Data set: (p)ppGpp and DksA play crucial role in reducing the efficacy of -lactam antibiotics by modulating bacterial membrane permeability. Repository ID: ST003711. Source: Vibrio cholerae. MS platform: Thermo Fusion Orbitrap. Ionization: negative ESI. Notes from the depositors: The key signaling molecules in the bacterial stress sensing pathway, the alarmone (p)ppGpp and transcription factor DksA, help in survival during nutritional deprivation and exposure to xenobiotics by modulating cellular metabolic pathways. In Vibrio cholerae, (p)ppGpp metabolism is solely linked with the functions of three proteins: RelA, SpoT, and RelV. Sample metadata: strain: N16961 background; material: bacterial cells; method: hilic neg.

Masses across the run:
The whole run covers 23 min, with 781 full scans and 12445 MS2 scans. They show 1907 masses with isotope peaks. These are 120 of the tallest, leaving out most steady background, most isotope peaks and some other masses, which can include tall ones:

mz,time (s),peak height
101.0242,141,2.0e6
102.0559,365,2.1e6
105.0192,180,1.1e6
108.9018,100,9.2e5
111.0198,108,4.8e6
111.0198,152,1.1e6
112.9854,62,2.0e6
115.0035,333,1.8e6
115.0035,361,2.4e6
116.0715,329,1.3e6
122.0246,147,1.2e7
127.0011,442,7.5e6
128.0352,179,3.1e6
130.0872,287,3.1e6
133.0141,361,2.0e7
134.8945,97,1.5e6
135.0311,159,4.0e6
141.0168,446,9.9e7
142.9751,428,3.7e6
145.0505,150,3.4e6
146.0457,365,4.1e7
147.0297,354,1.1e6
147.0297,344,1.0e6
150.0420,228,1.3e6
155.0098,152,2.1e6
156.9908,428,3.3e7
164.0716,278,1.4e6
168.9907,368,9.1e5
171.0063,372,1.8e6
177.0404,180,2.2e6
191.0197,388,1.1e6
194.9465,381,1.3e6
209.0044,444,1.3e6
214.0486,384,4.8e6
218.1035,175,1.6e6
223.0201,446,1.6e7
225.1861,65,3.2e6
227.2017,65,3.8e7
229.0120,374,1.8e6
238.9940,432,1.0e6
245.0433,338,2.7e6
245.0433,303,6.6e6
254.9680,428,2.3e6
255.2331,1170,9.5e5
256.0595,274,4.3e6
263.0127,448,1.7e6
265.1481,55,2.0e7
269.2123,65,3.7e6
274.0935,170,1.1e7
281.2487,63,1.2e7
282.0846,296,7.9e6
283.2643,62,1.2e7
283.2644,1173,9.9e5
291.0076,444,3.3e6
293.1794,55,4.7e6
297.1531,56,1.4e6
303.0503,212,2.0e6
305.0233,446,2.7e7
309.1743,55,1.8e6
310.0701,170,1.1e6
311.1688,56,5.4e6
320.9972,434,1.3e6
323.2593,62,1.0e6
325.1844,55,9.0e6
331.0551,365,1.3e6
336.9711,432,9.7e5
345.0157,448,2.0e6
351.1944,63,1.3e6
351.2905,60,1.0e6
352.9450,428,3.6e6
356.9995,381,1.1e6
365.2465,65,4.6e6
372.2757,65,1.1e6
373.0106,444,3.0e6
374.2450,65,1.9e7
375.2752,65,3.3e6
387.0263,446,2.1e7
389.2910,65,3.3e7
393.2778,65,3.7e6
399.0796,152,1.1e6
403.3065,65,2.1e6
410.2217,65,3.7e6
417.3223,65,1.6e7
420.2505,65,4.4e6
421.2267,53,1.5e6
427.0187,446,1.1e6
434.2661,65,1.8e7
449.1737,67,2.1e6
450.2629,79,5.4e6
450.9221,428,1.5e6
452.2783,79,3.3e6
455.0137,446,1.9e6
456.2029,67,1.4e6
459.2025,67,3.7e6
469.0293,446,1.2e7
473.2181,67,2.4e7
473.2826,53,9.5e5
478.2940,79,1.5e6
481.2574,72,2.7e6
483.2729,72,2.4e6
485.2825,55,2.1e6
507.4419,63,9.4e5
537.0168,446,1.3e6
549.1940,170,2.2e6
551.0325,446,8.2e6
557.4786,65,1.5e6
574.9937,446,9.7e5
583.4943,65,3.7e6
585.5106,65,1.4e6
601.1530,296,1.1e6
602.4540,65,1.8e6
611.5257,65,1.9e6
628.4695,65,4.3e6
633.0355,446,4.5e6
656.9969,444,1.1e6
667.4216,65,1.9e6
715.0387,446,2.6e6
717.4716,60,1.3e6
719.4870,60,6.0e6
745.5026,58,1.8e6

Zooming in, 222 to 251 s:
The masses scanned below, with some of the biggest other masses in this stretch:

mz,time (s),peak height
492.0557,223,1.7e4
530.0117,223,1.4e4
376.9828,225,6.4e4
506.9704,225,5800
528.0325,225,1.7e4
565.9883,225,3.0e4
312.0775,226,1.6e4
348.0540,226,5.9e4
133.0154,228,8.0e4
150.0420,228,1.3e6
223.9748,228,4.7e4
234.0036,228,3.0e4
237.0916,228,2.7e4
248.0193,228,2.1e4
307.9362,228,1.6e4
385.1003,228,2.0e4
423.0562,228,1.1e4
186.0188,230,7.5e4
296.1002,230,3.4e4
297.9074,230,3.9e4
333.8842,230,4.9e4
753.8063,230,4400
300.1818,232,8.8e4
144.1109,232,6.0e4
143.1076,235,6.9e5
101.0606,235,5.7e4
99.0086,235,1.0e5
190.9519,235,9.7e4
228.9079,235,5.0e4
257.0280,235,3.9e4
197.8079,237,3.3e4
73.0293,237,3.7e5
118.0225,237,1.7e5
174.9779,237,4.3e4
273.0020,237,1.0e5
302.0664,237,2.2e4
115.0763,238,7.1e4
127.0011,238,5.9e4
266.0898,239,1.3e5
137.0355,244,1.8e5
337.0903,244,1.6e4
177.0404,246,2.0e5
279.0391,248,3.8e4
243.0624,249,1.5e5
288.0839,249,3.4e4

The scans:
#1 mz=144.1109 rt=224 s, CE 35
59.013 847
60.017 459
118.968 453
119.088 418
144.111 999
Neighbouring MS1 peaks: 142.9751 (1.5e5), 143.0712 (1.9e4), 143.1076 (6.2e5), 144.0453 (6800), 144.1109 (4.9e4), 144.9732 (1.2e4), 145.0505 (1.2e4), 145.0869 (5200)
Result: The ion is C8H15O2-. The selected precursor is its M+1 isotope peak.

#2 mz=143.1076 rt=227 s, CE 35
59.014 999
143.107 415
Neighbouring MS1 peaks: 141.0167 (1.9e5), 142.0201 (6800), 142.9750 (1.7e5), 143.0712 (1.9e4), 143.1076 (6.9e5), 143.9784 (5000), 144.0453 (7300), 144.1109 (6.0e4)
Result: C8H15O2-; most likely C8H16O2 as [M-H]-. No structure assigned. Estimated probability 0.96.
Peaks: 59.014 = C2H3O2- (C6H12 lost) | 143.107 = C8H15O2- (precursor)
Candidates for C8H16O2 [M-H]-, with the chance of each: Hexyl acetate, CCCCCCOC(C)=O: 0.25 | something else: 0.75

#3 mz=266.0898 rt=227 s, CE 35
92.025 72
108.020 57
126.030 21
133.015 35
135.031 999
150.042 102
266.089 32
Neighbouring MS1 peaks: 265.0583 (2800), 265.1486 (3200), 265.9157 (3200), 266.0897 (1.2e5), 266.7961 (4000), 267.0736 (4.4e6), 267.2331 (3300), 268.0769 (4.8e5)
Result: C10H12N5O4-; most likely C10H13N5O4 as [M-H]-. No structure assigned. Estimated probability 1.00.
Peaks: 92.025 = C4H2N3- | 108.020 = C4H2N3O- | 135.031 = C5H3N4O- | 150.042 = C5H4N5O- | 266.089 = C10H12N5O4- (precursor)
Candidates for C10H13N5O4 [M-H]-, with the chance of each: 2'-Deoxyguanosine, N=c1nc(O)c2ncn(C3CC(O)C(CO)O3)c2[nH]1: 0.08 | NC1C(O)C(CO)OC1n1cnc2c(=O)[nH]cnc21: 0.05 | Nc1nc2c(ncn2CC2(CO)OC2CO)c(=O)[nH]1: 0.04 | something else: 0.83

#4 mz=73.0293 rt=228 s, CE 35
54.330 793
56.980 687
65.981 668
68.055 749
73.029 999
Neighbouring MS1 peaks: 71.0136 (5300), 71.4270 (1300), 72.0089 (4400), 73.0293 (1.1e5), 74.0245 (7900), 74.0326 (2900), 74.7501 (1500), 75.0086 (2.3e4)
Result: The ion is C3H5O2-. May be an in-source fragment. Much of the strong signal is not assigned to this ion.

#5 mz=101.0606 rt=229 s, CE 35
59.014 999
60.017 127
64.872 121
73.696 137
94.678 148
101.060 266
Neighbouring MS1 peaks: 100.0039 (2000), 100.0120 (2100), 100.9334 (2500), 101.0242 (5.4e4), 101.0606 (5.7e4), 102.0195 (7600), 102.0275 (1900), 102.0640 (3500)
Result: C5H9O2-; most likely C5H10O2 as [M-H]-. No structure assigned. Estimated probability 0.78. The spectrum may be mixed.
Peaks: 59.014 = C2H3O2- (C3H6 lost) | 101.060 = C5H9O2- (precursor)
Candidates for C5H10O2 [M-H]-, with the chance of each: Propyl acetate, CCCOC(C)=O: 0.11 | Isopropyl acetate, CC(=O)OC(C)C: 0.11 | something else: 0.78

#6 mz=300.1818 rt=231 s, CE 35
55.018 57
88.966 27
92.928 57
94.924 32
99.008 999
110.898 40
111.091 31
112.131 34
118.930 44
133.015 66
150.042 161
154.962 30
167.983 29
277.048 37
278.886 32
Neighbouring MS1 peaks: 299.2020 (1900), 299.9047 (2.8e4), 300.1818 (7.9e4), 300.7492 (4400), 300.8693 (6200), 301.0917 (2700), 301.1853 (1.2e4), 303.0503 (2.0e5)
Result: Ion formula probably C15H26NO5-. A better scan would help confirm this. Estimated probability 0.82.
Peaks: 55.018 = C3H3O- | 99.008 = C4H3O3-

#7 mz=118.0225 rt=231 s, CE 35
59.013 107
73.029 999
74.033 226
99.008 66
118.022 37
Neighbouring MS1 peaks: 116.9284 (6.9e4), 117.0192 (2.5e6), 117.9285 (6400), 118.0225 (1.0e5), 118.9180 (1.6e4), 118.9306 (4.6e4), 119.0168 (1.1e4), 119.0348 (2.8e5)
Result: C4H5O4-; most likely C4H6O4 as [M-H]-. No structure assigned. The selected precursor is its M+1 isotope peak. Estimated probability 0.77.

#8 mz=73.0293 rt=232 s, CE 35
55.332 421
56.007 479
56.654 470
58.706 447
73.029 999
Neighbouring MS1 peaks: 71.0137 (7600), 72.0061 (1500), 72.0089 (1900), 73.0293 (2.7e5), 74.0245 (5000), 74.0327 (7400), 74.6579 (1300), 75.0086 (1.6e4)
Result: The ion is C3H5O2-. May be an in-source fragment. Much of the strong signal is not assigned to this ion.

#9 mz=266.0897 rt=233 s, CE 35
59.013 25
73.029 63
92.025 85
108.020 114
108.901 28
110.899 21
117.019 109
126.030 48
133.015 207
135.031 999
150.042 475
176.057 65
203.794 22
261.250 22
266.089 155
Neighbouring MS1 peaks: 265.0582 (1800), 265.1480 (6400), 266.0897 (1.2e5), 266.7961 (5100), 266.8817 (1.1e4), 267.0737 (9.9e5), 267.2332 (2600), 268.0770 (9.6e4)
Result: C10H12N5O4-; most likely C10H13N5O4 as [M-H]-. No structure assigned. Estimated probability 0.99. Likely class: Purine nucleosides.
Peaks: 73.029 = C3H5O2- | 92.025 = C4H2N3- | 108.020 = C4H2N3O- | 117.019 = C4H5O4- | 126.030 = C4H4N3O2- | 135.031 = C5H3N4O- | 150.042 = C5H4N5O- | 176.057 = C7H6N5O- (C3H6O3 lost) | 266.089 = C10H12N5O4- (precursor)
Candidates for C10H13N5O4 [M-H]-, with the chance of each: 2'-Deoxyguanosine, N=c1nc(O)c2ncn(C3CC(O)C(CO)O3)c2[nH]1: 0.08 | NC1C(O)C(CO)OC1n1cnc2c(=O)[nH]cnc21: 0.05 | Nc1nc2c(ncn2CC2(CO)OC2CO)c(=O)[nH]1: 0.04 | something else: 0.83

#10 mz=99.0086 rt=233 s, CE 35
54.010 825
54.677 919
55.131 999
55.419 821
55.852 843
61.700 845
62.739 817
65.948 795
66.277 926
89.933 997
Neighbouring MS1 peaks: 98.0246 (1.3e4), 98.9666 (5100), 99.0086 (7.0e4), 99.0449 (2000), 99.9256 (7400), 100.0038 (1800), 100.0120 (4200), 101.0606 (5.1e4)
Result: The ion is C4H3O3-. This ion alone may not settle the call. Much of the strong signal is not assigned to this ion.

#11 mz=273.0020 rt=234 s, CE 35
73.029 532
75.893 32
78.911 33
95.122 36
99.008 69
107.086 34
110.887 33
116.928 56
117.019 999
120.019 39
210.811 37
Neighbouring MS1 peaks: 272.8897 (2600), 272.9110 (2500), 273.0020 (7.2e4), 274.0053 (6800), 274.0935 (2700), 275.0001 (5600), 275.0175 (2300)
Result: Formula candidates: C6H10O10P-, score 0.79. The first would be C6H11O10P as [M-H]-. Under C6H10O10P-: assigned ions: 117.019 C4H5O4-, 99.008 C4H3O3-, 73.029 C3H5O2-. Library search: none.

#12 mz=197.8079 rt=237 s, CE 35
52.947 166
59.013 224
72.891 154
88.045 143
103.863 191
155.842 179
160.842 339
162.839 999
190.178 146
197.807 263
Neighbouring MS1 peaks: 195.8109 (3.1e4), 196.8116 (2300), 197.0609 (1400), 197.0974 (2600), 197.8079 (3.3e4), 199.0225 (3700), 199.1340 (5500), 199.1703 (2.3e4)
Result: Likely inorganic or metal-containing ion. A better scan would help confirm this. Estimated probability 0.78.

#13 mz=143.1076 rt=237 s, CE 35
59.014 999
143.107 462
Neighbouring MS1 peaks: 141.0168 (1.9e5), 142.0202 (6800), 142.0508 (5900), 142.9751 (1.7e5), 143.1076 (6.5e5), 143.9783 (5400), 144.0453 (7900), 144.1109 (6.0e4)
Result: C8H15O2-; most likely C8H16O2 as [M-H]-. No structure assigned. Estimated probability 0.90.
Peaks: 59.014 = C2H3O2- (C6H12 lost) | 143.107 = C8H15O2- (precursor)
Candidates for C8H16O2 [M-H]-, with the chance of each: Hexyl acetate, CCCCCCOC(C)=O: 0.25 | something else: 0.75

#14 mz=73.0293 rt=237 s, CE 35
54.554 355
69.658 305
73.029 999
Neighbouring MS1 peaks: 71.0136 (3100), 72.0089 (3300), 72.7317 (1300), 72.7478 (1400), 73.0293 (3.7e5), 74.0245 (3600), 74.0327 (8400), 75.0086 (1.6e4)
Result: Ion formula probably C3H5O2-. May be an in-source fragment.

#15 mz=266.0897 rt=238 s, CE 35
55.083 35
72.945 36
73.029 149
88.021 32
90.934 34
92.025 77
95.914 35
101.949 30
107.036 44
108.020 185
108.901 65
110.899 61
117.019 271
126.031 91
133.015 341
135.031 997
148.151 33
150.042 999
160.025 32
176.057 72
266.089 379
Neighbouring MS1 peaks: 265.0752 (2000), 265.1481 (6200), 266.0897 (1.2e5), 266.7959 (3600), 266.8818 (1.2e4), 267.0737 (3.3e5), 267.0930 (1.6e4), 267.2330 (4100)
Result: C10H12N5O4-; most likely C10H13N5O4 as [M-H]-. No structure assigned. Estimated probability 0.97. Likely class: Purine nucleosides.
Peaks: 73.029 = C3H5O2- | 92.025 = C4H2N3- | 107.036 = C4H3N4- | 108.020 = C4H2N3O- | 117.019 = C4H5O4- | 126.031 = C4H4N3O2- | 135.031 = C5H3N4O- | 150.042 = C5H4N5O- | 176.057 = C7H6N5O- (C3H6O3 lost) | 266.089 = C10H12N5O4- (precursor)
Candidates for C10H13N5O4 [M-H]-, with the chance of each: 2'-Deoxyguanosine, N=c1nc(O)c2ncn(C3CC(O)C(CO)O3)c2[nH]1: 0.08 | NC1C(O)C(CO)OC1n1cnc2c(=O)[nH]cnc21: 0.05 | Nc1nc2c(ncn2CC2(CO)OC2CO)c(=O)[nH]1: 0.04 | something else: 0.83

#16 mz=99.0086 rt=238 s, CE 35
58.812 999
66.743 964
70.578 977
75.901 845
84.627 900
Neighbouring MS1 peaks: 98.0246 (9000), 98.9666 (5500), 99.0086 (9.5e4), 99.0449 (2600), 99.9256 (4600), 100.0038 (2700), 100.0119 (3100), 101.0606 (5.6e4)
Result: The ion is C4H3O3-. This ion alone may not settle the call. Much of the strong signal is not assigned to this ion.

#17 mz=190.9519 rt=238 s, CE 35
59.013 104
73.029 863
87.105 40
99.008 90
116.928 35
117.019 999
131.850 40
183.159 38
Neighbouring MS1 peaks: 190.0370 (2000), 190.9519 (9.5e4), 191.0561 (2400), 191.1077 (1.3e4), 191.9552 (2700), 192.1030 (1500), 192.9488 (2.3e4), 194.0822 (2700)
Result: No formula scored well. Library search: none.

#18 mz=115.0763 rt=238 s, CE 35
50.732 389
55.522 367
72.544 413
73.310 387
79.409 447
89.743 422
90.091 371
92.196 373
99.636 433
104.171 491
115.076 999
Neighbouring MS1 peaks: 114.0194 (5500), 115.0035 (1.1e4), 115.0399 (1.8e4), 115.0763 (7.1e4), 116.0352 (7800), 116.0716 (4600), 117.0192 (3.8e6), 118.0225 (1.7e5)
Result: Ion formula probably C6H11O2-. A better scan would help confirm this. Much of the strong signal is not assigned to this ion.

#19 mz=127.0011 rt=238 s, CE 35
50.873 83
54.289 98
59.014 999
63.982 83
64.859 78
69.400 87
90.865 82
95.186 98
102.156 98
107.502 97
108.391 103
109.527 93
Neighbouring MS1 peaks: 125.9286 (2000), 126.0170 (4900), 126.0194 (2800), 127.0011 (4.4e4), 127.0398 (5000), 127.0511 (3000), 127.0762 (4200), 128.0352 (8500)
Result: C3H4NaO4-; most likely C3H6O4 as [M+Na-2H]-. No structure assigned. This ion alone may not settle the call. Estimated probability 0.82.
Peaks: 59.014 = C2H3O2- (CHNaO2 lost)

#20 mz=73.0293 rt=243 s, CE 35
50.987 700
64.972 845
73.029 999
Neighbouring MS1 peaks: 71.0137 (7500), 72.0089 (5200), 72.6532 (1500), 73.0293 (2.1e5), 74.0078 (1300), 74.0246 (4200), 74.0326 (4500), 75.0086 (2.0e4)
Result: Ion formula probably C3H5O2-. May be an in-source fragment. Much of the strong signal is not assigned to this ion.

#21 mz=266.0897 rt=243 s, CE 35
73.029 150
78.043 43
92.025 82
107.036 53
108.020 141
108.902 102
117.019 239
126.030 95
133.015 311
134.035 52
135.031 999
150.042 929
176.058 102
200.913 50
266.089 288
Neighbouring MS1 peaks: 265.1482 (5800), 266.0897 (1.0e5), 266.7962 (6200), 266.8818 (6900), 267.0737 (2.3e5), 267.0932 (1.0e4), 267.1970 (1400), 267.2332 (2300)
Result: C10H12N5O4-; most likely C10H13N5O4 as [M-H]-. No structure assigned. Estimated probability 0.98.
Peaks: 73.029 = C3H5O2- | 92.025 = C4H2N3- | 107.036 = C4H3N4- | 108.020 = C4H2N3O- | 117.019 = C4H5O4- | 126.030 = C4H4N3O2- | 134.035 = C6H4N3O- | 135.031 = C5H3N4O- | 150.042 = C5H4N5O- | 176.058 = C7H6N5O- (C3H6O3 lost) | 266.089 = C10H12N5O4- (precursor)
Candidates for C10H13N5O4 [M-H]-, with the chance of each: 2'-Deoxyguanosine, N=c1nc(O)c2ncn(C3CC(O)C(CO)O3)c2[nH]1: 0.08 | NC1C(O)C(CO)OC1n1cnc2c(=O)[nH]cnc21: 0.05 | Nc1nc2c(ncn2CC2(CO)OC2CO)c(=O)[nH]1: 0.04 | something else: 0.83

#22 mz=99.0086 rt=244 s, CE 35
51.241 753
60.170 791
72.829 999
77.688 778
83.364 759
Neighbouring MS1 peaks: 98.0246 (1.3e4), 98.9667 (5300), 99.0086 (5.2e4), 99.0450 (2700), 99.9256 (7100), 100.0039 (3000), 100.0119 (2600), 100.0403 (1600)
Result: The ion is C4H3O3-. This ion alone may not settle the call. Much of the strong signal is not assigned to this ion.

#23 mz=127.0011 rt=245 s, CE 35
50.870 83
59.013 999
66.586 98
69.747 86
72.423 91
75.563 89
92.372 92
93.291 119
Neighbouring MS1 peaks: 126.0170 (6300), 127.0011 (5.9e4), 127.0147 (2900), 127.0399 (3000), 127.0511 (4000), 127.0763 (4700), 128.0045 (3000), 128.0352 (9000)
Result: [M+Na-2H]- of C3H6O4, probably Glyceric acid, O=C(O)C(O)CO. This ion alone may not settle the call. Estimated probability 0.73.
Peaks: 59.013 = C2H3O2- acetate or sugar cross-ring ion

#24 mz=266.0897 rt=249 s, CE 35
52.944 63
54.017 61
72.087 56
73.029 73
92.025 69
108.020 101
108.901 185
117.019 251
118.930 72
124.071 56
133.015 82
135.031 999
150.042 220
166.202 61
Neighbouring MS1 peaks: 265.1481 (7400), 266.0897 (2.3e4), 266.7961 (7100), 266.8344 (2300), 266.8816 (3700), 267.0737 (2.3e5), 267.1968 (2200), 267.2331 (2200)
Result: C10H12N5O4-; most likely C10H13N5O4 as [M-H]-. No structure assigned. Estimated probability 0.96.
Peaks: 73.029 = C3H5O2- | 92.025 = C4H2N3- | 108.020 = C4H2N3O- | 117.019 = C4H5O4- | 135.031 = C5H3N4O- | 150.042 = C5H4N5O-
Candidates for C10H13N5O4 [M-H]-, with the chance of each: 2'-Deoxyguanosine, N=c1nc(O)c2ncn(C3CC(O)C(CO)O3)c2[nH]1: 0.08 | NC1C(O)C(CO)OC1n1cnc2c(=O)[nH]cnc21: 0.05 | Nc1nc2c(ncn2CC2(CO)OC2CO)c(=O)[nH]1: 0.04 | something else: 0.83

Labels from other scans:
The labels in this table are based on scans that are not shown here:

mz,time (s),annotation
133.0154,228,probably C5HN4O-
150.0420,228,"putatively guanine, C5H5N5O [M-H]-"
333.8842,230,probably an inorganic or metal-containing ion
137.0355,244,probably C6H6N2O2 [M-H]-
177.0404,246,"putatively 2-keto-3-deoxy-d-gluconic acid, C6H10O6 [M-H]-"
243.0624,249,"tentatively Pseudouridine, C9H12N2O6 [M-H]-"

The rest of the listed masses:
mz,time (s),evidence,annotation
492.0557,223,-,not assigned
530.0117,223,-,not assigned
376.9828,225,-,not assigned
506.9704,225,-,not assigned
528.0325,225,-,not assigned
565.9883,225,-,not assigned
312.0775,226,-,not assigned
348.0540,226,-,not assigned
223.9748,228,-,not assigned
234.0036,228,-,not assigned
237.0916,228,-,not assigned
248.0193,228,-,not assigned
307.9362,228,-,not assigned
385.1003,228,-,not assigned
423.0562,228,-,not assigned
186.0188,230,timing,probably [M+Cl]- of the molecule that gives 150.0420 (putatively guanine)
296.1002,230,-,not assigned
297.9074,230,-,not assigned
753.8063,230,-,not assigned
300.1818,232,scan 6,tentatively C15H26NO5-
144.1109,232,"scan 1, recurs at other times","perhaps an isotope peak of C8H15O2- (perhaps background, or a peak's tail)"
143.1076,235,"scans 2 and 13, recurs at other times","probably C8H16O2 [M-H]- (perhaps background, or a peak's tail)"
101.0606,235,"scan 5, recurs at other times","probably C5H10O2 [M-H]- (the spectrum may be mixed) (perhaps background, or a peak's tail)"
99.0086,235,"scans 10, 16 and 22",probably C4H3O3- (the spectrum may be mixed)
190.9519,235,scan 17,not assigned
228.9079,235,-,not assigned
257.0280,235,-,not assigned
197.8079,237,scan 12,probably an inorganic or metal-containing ion
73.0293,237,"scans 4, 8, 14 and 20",probably C3H5O2- (the spectrum may be mixed)
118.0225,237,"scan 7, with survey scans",probably an isotope peak of 117.0192
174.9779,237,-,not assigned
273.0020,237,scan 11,not assigned
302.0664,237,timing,probably [M+Cl]- of the molecule that gives 266.0898 (C10H13N5O4)
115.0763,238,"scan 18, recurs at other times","tentatively C6H11O2- (the spectrum may be mixed) (perhaps background, or a peak's tail)"
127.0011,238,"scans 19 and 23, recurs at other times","likely Glyceric acid, C3H6O4 [M+Na-2H]- (perhaps background, or a peak's tail)"
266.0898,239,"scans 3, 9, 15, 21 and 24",probably C10H13N5O4 [M-H]-
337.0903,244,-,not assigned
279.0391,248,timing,probably [M+Cl]- of the molecule that gives 243.0624 (tentatively Pseudouridine)
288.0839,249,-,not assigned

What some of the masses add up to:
- At 228 s, 2 masses probably come from one molecule, putatively guanine (C5H5N5O): 150.0420 [M-H]- and 186.0188 [M+Cl]-.
- At 239 s, 2 masses probably come from one molecule, C10H13N5O4: 266.0898 [M-H]- and 302.0664 [M+Cl]-.
- At 249 s, 2 masses probably come from one molecule, tentatively Pseudouridine (C9H12N2O6): 243.0624 [M-H]- and 279.0391 [M+Cl]-.